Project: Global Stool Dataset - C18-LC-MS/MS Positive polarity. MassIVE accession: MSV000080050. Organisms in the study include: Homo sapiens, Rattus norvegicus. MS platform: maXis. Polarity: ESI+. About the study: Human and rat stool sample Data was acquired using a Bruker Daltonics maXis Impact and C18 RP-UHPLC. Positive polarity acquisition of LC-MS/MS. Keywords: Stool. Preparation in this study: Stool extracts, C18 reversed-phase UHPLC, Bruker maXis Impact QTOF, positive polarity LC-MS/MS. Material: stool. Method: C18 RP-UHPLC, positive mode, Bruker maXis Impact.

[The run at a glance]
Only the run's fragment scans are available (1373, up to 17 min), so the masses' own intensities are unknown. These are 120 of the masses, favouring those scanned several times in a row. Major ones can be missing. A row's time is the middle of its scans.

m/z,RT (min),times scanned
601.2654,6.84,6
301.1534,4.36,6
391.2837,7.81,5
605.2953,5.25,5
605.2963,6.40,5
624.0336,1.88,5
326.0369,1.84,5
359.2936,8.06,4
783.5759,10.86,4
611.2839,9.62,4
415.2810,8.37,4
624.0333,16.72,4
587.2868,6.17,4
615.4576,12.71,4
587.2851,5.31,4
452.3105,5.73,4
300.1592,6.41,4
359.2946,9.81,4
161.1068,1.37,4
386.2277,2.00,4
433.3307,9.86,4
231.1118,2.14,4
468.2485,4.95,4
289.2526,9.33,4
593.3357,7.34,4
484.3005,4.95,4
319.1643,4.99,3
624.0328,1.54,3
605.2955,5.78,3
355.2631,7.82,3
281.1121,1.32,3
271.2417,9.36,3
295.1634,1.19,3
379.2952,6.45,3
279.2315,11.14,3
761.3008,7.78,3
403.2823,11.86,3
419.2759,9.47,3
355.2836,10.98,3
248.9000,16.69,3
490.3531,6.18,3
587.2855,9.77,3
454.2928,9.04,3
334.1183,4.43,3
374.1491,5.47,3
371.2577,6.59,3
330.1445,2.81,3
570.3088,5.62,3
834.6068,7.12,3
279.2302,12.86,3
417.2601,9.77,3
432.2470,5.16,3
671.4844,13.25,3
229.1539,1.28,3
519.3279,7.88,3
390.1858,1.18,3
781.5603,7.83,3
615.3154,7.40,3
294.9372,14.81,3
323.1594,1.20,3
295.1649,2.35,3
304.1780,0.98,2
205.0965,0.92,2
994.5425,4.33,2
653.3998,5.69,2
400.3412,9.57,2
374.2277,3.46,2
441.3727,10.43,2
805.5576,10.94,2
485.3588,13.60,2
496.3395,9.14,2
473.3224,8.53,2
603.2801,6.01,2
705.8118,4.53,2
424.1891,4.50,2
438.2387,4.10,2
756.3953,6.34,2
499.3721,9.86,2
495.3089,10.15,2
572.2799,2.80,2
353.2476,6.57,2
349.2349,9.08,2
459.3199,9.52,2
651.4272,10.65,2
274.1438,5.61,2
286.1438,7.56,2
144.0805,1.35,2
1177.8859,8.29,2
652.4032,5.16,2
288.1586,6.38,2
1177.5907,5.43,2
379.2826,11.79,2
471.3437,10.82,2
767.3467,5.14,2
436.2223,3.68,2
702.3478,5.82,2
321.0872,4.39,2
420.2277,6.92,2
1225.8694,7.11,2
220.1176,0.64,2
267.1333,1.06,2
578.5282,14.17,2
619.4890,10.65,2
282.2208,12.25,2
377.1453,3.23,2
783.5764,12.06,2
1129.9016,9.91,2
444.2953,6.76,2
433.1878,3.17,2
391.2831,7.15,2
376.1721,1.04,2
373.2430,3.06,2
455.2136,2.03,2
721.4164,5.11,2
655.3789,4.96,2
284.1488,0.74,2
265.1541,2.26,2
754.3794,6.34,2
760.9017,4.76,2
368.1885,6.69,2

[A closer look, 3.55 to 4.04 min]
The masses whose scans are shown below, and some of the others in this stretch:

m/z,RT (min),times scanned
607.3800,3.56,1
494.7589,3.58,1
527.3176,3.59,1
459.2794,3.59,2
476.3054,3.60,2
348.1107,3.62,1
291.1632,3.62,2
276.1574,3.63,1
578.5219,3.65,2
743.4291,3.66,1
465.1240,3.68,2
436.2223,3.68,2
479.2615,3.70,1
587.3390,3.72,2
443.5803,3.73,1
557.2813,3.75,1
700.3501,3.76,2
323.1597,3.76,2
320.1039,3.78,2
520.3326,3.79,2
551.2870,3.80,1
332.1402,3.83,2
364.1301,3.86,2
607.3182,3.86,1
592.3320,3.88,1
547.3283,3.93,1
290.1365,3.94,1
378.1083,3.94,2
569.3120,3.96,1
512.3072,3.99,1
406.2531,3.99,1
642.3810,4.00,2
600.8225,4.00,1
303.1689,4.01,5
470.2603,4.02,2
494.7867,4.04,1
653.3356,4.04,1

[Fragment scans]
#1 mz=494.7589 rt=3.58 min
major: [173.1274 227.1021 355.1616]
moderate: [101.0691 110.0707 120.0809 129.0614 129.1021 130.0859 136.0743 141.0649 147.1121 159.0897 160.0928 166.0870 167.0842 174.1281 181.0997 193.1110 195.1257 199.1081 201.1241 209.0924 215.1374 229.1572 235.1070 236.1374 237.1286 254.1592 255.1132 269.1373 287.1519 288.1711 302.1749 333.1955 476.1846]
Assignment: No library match. No confident formula. Small ions: 147.1121 C6H15N2O2+, 141.0649 C6H9N2O2+, 130.0859 C6H12NO2+, 129.1021 C6H13N2O+, 120.0809 C8H10N+, 110.0707 C5H8N3+.

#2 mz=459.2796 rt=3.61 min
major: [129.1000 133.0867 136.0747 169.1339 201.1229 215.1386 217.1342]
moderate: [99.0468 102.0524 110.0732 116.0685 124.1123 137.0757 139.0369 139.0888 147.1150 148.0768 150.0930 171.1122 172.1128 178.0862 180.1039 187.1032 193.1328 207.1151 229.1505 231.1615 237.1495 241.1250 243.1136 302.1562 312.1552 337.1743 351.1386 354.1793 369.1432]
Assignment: Ion formula probably C20H43O11+. This scan alone may not settle the call. Some main peaks are unassigned, so the spectrum may be mixed.

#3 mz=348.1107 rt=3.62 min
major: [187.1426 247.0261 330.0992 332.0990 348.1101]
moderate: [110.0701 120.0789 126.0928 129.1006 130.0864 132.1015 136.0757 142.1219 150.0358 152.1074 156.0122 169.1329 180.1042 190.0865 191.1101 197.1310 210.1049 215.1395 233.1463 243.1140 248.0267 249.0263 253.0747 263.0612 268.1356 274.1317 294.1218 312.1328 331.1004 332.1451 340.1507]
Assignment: C17H19ClN3O3+; most likely C17H18ClN3O3 as [M+H]+. No structure assigned. Confidence 0.74.
Assigned peaks:
  110.0701 C5H8N3+
  130.0864 C6H12NO2+
  132.1015 C6H14NO2+
  136.0757 C8H10NO+
  152.1074 C9H14NO+
  190.0865 C11H12NO2+
  197.1310 C15H17+
  247.0261 C12H8ClN2O2+
  294.1218 C17H16N3O2+
  312.1328 C17H18N3O3+ (HCl lost)
  330.0992 C17H17ClN3O2+ (H2O lost)
  348.1101 C17H19ClN3O3+ precursor
Chance of each structure for C17H18ClN3O3 [M+H]+:
  O=C(O)c1cn(C2CC2)c2cc(Cl)c(N3CCNCC3)cc2c1=O (12%)
  ONC(=NCC1CCCO1)c1ccc(Oc2ccc(Cl)cc2)nc1 (5%)
  not listed (83%)

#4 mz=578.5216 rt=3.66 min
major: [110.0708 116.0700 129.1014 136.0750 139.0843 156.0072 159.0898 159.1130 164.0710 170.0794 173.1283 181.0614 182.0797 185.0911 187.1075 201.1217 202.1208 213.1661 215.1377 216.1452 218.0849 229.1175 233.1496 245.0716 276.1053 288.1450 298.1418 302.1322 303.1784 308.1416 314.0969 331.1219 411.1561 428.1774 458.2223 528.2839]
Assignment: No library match. No confident formula. Small ions: 116.0700 C5H10NO2+, 110.0708 C5H8N3+. Commonly read as 110.0708 (histidine immonium), though other structures fit.

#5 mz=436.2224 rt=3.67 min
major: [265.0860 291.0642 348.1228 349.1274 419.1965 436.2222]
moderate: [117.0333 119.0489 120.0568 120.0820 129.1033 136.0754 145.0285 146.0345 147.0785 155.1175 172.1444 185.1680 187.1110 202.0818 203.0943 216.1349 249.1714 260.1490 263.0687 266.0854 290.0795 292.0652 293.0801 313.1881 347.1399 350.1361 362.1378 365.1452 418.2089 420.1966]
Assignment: C25H30N3O4+; most likely C25H29N3O4 as [M+H]+. No structure assigned. Confidence 0.95.
Assigned peaks:
  117.0333 C8H5O+
  119.0489 C8H7O+
  136.0754 C8H10NO+
  145.0285 C9H5O2+
  146.0345 C7H4N3O+
  155.1175 C8H15N2O+
  172.1444 C8H18N3O+
  187.1110 C13H15O+
  202.0818 C7H12N3O4+
  203.0943 C12H13NO2+•
  263.0687 C17H11O3+
  265.0860 C17H13O3+
  290.0795 C18H12NO3+
  291.0642 C18H11O4+
  293.0801 C18H13O4+
  348.1228 C21H18NO4+ (C4H12N2 lost)
  350.1361 C21H20NO4+ (C4H10N2 lost)
  362.1378 C22H20NO4+ (C3H10N2 lost)
  418.2089 C25H28N3O3+ (H2O lost)
  419.1965 C25H27N2O4+ (NH3 lost)
  436.2222 C25H30N3O4+ precursor
Chance of each structure for C25H29N3O4 [M+H]+:
  Cadabicine, O=C1C=Cc2ccc(O)c(c2)Oc2ccc(cc2)C=CC(=O)NCCCNCCCCN1 (28%)
  O=C1C=Cc2ccc(cc2)Oc2cc(ccc2O)C=CC(=O)NCCCNCCCCN1 (in silico) (8%)
  not listed (64%)

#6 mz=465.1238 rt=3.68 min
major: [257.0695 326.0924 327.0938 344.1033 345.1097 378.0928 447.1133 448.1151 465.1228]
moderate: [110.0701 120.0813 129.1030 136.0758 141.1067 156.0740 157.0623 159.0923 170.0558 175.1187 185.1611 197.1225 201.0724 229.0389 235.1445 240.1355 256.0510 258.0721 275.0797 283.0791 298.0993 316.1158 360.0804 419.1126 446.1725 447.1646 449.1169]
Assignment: C18H16F3N8O4+ fits the precursor's mass; [M+H]+ of C18H15F3N8O4. Structure not assigned.
Assigned peaks:
  110.0701 C5H8N3+
  156.0740 C4H9F3N3+
  159.0923 C7H12FN2O+
  298.0993 C13H14F2N3O3+
  360.0804 C15H9F3N7O+
  447.1133 C18H14F3N8O3+ (H2O lost)
  465.1228 C18H16F3N8O4+ precursor

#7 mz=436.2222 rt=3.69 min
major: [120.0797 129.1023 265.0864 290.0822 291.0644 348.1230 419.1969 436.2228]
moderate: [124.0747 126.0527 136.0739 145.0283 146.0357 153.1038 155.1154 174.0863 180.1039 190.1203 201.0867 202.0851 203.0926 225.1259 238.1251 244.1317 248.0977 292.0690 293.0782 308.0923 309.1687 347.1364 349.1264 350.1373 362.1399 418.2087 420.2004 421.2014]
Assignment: C25H30N3O4+; most likely C25H29N3O4 as [M+H]+. No structure assigned. Confidence 0.93.
Assigned peaks:
  120.0797 C8H10N+
  124.0747 C7H10NO+
  129.1023 C6H13N2O+
  145.0283 C9H5O2+
  146.0357 C9H6O2+•
  174.0863 C6H12N3O3+
  201.0867 C8H13N2O4+
  202.0851 C12H12NO2+
  203.0926 C12H13NO2+•
  225.1259 C16H17O+
  244.1317 C15H18NO2+
  265.0864 C17H13O3+
  291.0644 C18H11O4+
  293.0782 C16H11N3O3+•
  308.0923 C18H14NO4+
  347.1364 C21H19N2O3+ (C4H11NO lost)
  348.1230 C21H18NO4+ (C4H12N2 lost)
  350.1373 C21H20NO4+ (C4H10N2 lost)
  419.1969 C25H27N2O4+ (NH3 lost)
  436.2228 C25H30N3O4+ precursor
Chance of each structure for C25H29N3O4 [M+H]+:
  Cadabicine, O=C1C=Cc2ccc(O)c(c2)Oc2ccc(cc2)C=CC(=O)NCCCNCCCCN1 (28%)
  O=C1C=Cc2ccc(cc2)Oc2cc(ccc2O)C=CC(=O)NCCCNCCCCN1 (in silico) (8%)
  not listed (64%)

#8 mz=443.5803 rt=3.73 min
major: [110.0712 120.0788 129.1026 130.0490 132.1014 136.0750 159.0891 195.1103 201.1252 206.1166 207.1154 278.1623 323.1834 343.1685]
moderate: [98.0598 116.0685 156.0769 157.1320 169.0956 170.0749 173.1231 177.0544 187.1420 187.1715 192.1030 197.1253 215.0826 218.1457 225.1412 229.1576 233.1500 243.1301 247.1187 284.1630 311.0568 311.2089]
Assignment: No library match. No confident formula. Small ions: 132.1014 C6H14NO2+, 130.0490 C5H8NO3+, 129.1026 C6H13N2O+, 98.0598 C5H8NO+.

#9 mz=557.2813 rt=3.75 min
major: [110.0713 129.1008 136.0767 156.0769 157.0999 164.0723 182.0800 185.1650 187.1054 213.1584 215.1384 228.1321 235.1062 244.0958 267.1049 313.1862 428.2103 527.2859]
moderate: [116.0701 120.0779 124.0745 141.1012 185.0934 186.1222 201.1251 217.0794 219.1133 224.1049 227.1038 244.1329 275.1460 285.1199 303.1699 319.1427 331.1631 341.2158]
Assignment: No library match. No confident formula. Small ions: 157.0999 C12H13+, 116.0701 C5H10NO2+.

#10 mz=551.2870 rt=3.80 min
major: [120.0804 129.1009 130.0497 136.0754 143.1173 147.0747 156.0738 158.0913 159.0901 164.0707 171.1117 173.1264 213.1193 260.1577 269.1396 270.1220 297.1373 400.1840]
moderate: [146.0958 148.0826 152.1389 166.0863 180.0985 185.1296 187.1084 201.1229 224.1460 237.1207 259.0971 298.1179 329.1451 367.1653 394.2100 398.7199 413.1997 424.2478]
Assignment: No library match. No confident formula. Small ions: 166.0863 C9H12NO2+, 158.0913 C6H12N3O2+, 146.0958 C10H12N+, 136.0754 C8H10NO+, 130.0497 C5H8NO3+, 120.0804 C8H10N+. Commonly read as 136.0754 (tyrosine immonium), 120.0804 (phenylalanine immonium), though other structures fit.

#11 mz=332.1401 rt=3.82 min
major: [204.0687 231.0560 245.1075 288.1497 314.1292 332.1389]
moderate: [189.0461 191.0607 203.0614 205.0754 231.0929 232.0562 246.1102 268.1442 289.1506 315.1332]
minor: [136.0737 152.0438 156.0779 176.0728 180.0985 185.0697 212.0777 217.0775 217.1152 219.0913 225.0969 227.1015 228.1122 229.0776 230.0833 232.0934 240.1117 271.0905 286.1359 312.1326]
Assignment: C17H19FN3O3+; most likely C17H18FN3O3 as [M+H]+. No structure assigned. Confidence 0.99. Class: Quinolines and derivatives.
Assigned peaks:
  189.0461 C10H6FN2O+
  191.0607 C10H8FN2O+
  203.0614 C11H8FN2O+
  204.0687 C11H9FN2O+•
  217.0775 C12H10FN2O+
  229.0776 C13H10FN2O+
  231.0560 C12H8FN2O2+
  231.0929 C13H12FN2O+
  288.1497 C16H19FN3O+ (CO2 lost)
  312.1326 C17H18N3O3+ (HF lost)
  314.1292 C17H17FN3O2+ (H2O lost)
  332.1389 C17H19FN3O3+ precursor

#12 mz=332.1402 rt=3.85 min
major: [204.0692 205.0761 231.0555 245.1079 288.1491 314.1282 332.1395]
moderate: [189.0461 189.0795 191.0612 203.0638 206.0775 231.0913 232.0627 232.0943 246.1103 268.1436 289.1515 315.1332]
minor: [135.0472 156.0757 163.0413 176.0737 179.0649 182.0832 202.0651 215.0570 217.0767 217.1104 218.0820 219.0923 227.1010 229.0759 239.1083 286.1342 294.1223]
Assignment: The ion is C17H19FN3O3+. Confidence 1.00. Class: Quinolines and derivatives.
Assigned peaks:
  156.0757 C6H10N3O2+
  189.0461 C10H6FN2O+
  191.0612 C10H8FN2O+
  204.0692 C11H9FN2O+•
  217.0767 C12H10FN2O+
  219.0923 C12H12FN2O+
  231.0555 C12H8FN2O2+
  239.1083 C13H16FO3+ (C4H3N3 lost)
  245.1079 C14H14FN2O+ (C3H5NO2 lost)
  288.1491 C16H19FN3O+ (CO2 lost)
  314.1282 C17H17FN3O2+ (H2O lost)
  332.1395 C17H19FN3O3+ precursor

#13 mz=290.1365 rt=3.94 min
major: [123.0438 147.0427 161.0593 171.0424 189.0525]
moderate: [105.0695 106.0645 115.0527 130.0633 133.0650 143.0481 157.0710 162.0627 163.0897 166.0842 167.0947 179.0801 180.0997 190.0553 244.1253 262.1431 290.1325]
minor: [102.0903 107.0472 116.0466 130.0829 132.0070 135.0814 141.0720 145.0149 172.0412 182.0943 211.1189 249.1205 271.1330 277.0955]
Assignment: C14H21NNaO4+; most likely C14H21NO4 as [M+Na]+. No structure assigned. Another ion of the same compound would help confirm this. Confidence 0.70.
Assigned peaks:
  102.0903 C5H12NO+
  105.0695 C8H9+
  106.0645 C7H8N+
  107.0472 C5H8NaO+
  116.0466 C6H7NNa+
  123.0438 C7H7O2+
  133.0650 C9H9O+
  143.0481 C10H7O+
  147.0427 C9H7O2+
  161.0593 C10H9O2+
  166.0842 C7H13NNaO2+
  180.0997 C8H15NNaO2+
  189.0525 C9H10NaO3+
  290.1325 C14H21NNaO4+ precursor

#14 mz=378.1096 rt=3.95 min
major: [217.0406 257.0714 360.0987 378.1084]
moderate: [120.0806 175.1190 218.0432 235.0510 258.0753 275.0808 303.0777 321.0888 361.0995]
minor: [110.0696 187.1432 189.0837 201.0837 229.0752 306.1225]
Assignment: C17H17FN3O6+; most likely C17H16FN3O6 as [M+H]+. No structure assigned. Confidence 0.93. Class: Carboxylic acids and derivatives.
Assigned peaks:
  217.0406 C11H6FN2O2+
  235.0510 C11H8FN2O3+
  257.0714 C14H10FN2O2+
  275.0808 C14H12FN2O3+
  303.0777 C15H12FN2O4+ (C2H5NO2 lost)
  360.0987 C17H15FN3O5+ (H2O lost)
  378.1084 C17H17FN3O6+ precursor
Chance of each structure for C17H16FN3O6 [M+H]+:
  O=C(O)CNC(=O)CNc1cc2c(cc1F)c(=O)c(C(=O)O)cn2C1CC1 (in silico) (11%)
  not listed (89%)

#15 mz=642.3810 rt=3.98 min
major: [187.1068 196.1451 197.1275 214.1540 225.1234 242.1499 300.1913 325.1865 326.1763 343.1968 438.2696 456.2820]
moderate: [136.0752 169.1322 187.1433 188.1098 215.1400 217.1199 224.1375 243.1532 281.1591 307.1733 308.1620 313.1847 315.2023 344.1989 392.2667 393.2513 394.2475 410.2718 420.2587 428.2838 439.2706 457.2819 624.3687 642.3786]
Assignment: C29H52N7O9+; most likely C29H51N7O9 as [M+H]+. No structure assigned. Confidence 0.95.
Assigned peaks:
  136.0752 C8H10NO+
  169.1322 C9H17N2O+
  187.1068 C8H15N2O3+
  187.1433 C9H19N2O2+
  197.1275 C10H17N2O2+
  214.1540 C10H20N3O2+
  225.1234 C11H17N2O3+
  242.1499 C11H20N3O3+
  307.1733 C14H27O7+
  315.2023 C14H27N4O4+
  325.1865 C15H25N4O4+
  326.1763 C9H24N7O6+
  393.2513 C22H35NO5+•
  624.3687 C29H50N7O8+ (H2O lost)
  642.3786 C29H52N7O9+ precursor

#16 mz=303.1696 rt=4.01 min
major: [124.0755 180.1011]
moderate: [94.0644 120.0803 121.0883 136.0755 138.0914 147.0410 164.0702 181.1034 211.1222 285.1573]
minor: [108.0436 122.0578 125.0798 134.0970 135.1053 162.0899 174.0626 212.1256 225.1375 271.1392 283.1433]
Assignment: C17H23N2O3+; most likely C17H22N2O3 as [M+H]+. No structure assigned. Confidence 0.80.
Assigned peaks:
  94.0644 C6H8N+
  108.0436 C6H6NO+
  120.0803 C8H10N+
  124.0755 C7H10NO+
  136.0755 C8H10NO+
  138.0914 C8H12NO+
  162.0899 C10H12NO+
  164.0702 C9H10NO2+
  180.1011 C10H14NO2+
  211.1222 C14H15N2+ (C3H8O3 lost)
  225.1375 C15H17N2+ (C2H6O3 lost)

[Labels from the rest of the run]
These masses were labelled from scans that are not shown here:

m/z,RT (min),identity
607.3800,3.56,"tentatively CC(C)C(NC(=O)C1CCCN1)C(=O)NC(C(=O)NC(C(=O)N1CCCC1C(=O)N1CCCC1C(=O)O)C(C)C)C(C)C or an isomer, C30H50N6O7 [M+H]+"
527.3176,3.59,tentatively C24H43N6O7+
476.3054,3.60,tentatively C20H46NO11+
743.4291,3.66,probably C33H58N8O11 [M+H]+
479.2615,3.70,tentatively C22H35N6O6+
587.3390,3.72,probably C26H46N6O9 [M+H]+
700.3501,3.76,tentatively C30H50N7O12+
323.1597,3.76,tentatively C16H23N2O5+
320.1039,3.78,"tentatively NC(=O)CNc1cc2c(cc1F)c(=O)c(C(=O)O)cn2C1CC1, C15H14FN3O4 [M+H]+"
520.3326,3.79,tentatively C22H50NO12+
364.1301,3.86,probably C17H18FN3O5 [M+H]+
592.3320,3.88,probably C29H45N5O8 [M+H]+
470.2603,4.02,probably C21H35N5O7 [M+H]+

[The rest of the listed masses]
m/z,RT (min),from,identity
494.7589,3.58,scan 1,unassigned
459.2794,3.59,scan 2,tentatively C20H43O11+ (the spectrum may be mixed)
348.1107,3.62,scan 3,probably C17H18ClN3O3 [M+H]+
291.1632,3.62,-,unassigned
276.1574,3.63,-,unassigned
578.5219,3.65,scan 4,unassigned
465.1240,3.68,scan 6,probably C18H15F3N8O4 [M+H]+
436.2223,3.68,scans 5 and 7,probably C25H29N3O4 [M+H]+
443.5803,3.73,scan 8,unassigned
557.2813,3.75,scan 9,unassigned
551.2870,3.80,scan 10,unassigned
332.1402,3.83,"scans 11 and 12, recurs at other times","probably C17H18FN3O3 [M+H]+ (perhaps background, or a peak's tail)"
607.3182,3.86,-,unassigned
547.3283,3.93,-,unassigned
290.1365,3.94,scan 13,probably C14H21NO4 [M+Na]+
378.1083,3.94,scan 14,probably C17H16FN3O6 [M+H]+
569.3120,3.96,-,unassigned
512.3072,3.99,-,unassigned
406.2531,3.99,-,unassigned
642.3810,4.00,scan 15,probably C29H51N7O9 [M+H]+
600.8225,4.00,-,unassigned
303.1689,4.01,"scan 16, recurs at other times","probably C17H22N2O3 [M+H]+ (perhaps background, or a peak's tail)"
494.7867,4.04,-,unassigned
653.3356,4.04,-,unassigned